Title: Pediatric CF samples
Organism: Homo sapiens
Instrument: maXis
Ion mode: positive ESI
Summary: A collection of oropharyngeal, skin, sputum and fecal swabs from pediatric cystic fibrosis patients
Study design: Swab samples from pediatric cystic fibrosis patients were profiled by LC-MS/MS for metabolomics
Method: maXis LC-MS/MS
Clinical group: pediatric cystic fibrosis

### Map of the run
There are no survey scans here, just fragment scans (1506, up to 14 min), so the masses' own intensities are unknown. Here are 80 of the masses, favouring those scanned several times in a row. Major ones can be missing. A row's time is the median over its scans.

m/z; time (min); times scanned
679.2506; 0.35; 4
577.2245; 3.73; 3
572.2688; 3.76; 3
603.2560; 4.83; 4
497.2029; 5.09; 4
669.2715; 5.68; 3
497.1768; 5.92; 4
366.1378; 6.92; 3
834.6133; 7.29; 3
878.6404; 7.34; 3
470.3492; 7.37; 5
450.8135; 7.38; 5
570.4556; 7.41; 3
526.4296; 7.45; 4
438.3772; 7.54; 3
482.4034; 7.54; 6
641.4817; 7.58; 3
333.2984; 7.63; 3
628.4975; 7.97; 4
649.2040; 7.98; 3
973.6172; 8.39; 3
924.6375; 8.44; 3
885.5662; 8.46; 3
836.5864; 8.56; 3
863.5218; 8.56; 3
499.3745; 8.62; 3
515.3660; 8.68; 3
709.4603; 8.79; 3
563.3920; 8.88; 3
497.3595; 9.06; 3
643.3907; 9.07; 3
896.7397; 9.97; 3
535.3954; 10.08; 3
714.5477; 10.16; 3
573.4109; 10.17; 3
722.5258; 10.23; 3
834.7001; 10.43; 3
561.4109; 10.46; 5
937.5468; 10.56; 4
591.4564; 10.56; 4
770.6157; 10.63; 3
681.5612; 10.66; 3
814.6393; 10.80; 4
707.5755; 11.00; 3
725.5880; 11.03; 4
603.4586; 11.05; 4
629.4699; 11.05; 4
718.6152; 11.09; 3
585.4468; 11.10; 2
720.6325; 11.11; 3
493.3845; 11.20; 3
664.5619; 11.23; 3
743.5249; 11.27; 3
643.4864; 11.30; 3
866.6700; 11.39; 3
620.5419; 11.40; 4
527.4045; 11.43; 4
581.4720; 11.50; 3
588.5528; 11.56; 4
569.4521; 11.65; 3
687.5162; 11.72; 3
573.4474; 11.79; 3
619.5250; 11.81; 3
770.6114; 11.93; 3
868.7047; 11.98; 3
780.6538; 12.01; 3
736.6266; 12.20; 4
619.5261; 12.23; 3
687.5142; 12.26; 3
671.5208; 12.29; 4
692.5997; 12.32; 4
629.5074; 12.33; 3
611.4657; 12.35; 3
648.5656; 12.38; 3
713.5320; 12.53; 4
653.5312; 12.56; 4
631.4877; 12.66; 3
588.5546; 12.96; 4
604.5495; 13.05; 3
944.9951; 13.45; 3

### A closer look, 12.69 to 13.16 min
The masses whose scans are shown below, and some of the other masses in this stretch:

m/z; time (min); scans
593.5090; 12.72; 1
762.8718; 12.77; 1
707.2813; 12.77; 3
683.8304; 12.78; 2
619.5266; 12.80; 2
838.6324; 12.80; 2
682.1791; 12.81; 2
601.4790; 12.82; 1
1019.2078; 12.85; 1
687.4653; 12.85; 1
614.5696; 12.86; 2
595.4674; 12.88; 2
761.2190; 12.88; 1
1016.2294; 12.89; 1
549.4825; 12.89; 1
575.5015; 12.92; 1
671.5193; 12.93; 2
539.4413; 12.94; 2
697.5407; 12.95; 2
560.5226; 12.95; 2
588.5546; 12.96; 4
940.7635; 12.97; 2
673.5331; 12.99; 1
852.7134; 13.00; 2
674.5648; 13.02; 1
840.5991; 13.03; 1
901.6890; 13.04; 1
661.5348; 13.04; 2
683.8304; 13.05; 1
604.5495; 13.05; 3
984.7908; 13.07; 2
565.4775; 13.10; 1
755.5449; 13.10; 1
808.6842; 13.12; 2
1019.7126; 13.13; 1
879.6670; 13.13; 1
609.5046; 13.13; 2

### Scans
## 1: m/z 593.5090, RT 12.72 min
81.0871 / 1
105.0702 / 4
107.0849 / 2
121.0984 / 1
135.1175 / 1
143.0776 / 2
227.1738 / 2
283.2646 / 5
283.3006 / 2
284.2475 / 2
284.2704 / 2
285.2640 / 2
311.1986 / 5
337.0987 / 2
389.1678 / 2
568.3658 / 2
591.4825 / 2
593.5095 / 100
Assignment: Low-mass fragments fit 107.0849 C8H11+, 105.0702 C8H9+.

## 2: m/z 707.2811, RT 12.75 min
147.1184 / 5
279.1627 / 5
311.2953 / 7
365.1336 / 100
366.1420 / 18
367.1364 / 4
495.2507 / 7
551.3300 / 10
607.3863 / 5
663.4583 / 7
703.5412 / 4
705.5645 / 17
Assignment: Tentative composition C40H44NaO10+.

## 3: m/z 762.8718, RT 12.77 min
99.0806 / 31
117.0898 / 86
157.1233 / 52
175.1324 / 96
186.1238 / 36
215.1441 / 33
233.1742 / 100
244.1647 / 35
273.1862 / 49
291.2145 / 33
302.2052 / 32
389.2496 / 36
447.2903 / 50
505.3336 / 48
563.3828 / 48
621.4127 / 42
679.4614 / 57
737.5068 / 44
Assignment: Low-mass fragments fit 99.0806 C6H11O+.

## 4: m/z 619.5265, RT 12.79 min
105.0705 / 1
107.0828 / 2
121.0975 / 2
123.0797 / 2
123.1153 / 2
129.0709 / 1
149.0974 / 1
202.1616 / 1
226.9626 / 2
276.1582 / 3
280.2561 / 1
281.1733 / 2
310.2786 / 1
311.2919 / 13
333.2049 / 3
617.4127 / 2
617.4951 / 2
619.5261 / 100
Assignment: Tentative composition C37H72NaO5+. This ion alone may not settle the call.

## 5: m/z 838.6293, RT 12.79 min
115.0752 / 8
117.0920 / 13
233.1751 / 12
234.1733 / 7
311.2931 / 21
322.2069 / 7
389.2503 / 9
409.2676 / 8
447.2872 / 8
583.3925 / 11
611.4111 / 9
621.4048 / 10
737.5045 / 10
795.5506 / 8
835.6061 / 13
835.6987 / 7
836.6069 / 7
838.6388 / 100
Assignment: Low-mass fragments fit 115.0752 C6H11O2+.

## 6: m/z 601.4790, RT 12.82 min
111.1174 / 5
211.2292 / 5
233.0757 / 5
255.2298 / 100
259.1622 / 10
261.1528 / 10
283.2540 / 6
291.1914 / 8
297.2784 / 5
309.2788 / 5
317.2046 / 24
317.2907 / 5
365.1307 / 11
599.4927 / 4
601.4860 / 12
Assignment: Tentative composition C38H65O5+. This scan alone may not settle the call.

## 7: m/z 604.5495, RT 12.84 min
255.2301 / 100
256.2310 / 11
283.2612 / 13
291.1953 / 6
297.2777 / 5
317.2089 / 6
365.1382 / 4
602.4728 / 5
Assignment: Tentative composition C35H74NO6+.
Ranked candidates for C35H70O6 [M+NH4]+: CCCCCCCCCCCCCOCCOCCOCCOCCOC(=O)CCCCCCCCCCCCC (in silico): 0.17; other: 0.83

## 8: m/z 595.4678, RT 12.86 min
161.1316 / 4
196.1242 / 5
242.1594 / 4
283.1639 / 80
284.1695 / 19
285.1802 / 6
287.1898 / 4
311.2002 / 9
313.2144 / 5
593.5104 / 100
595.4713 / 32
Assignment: Tentative composition C39H63O4+. This scan alone may not settle the call. Much of the strong signal is not assigned to this ion.

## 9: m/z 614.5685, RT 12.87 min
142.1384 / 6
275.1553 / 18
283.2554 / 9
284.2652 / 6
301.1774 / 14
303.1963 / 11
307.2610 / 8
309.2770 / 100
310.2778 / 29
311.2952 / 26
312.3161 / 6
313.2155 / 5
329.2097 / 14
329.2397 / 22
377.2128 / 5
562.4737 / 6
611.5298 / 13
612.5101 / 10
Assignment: Tentative composition C37H76NO5+.

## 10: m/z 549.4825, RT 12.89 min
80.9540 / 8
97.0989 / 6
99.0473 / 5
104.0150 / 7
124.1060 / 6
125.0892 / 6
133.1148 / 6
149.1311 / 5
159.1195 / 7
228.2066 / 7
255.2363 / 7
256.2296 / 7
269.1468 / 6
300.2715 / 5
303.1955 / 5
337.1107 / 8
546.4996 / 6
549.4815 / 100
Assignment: Tentative composition C33H66NaO4+. This ion alone may not settle the call.

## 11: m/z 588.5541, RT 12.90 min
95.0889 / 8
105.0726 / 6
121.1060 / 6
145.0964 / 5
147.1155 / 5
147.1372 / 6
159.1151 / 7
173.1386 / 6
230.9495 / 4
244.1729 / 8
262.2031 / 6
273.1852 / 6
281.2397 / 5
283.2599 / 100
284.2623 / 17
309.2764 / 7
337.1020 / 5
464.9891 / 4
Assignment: Tentative composition C35H74NO5+. This scan alone may not settle the call. Much of the strong signal is not assigned to this ion.

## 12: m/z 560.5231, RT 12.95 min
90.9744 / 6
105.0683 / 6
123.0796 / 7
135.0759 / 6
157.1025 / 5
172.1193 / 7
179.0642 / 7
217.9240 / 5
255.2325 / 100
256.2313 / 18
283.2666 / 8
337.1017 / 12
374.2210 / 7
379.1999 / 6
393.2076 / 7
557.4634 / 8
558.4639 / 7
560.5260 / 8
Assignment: Composition C33H70NO5+; not identified further. This scan alone may not settle the call.

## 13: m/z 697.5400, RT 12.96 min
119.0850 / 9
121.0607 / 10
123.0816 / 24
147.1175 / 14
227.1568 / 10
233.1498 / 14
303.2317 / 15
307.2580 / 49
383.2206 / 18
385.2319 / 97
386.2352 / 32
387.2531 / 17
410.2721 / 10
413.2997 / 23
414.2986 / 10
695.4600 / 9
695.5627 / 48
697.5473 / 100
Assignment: Low-mass fragments fit 119.0850 C9H11+.

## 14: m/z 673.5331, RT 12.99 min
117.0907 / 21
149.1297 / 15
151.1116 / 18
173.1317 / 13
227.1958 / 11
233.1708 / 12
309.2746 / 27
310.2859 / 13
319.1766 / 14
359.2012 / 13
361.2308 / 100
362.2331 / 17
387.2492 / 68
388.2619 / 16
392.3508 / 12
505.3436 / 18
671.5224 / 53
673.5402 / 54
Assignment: Low-mass fragments fit 173.1317 C13H17+, 151.1116 C10H15O+, 117.0907 C6H13O2+.

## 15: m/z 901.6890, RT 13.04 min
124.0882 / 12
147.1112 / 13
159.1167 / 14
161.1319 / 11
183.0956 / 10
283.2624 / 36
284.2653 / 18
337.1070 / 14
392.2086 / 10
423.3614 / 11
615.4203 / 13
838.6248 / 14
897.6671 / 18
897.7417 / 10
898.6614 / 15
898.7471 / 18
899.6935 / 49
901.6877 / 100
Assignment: Low-mass fragments fit 161.1319 C12H17+, 159.1167 C12H15+.

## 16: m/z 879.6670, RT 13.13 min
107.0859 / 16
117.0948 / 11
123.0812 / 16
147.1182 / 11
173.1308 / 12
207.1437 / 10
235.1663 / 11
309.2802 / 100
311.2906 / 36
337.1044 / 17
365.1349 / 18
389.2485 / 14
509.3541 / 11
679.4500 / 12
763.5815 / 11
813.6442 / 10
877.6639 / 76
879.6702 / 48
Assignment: Low-mass fragments fit 107.0859 C8H11+.

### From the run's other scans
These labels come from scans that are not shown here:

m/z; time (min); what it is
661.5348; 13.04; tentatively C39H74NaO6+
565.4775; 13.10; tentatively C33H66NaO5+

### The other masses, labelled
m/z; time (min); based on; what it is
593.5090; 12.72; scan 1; unassigned
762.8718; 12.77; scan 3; unassigned
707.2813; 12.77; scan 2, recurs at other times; tentatively C40H44NaO10+ (perhaps background, or a peak's tail)
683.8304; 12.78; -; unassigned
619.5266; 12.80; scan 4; tentatively C37H72NaO5+
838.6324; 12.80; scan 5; unassigned
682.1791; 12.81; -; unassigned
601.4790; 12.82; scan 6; tentatively C38H65O5+
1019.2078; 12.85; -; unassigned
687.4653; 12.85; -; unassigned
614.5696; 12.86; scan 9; tentatively C37H76NO5+
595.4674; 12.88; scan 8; tentatively C39H63O4+ (the spectrum may be mixed)
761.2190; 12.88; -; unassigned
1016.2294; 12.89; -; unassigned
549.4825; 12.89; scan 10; tentatively C33H66NaO4+
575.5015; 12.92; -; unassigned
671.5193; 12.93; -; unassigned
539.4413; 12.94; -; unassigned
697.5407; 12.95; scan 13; unassigned
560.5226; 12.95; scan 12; probably C33H70NO5+
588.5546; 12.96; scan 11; tentatively C35H74NO5+ (the spectrum may be mixed)
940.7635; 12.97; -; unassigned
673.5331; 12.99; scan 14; unassigned
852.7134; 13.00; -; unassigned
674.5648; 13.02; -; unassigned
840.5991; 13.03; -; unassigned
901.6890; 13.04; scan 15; unassigned
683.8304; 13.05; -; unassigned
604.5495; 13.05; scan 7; tentatively C35H74NO6+
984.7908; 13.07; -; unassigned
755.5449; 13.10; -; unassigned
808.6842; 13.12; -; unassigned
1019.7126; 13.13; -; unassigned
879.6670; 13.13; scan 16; unassigned
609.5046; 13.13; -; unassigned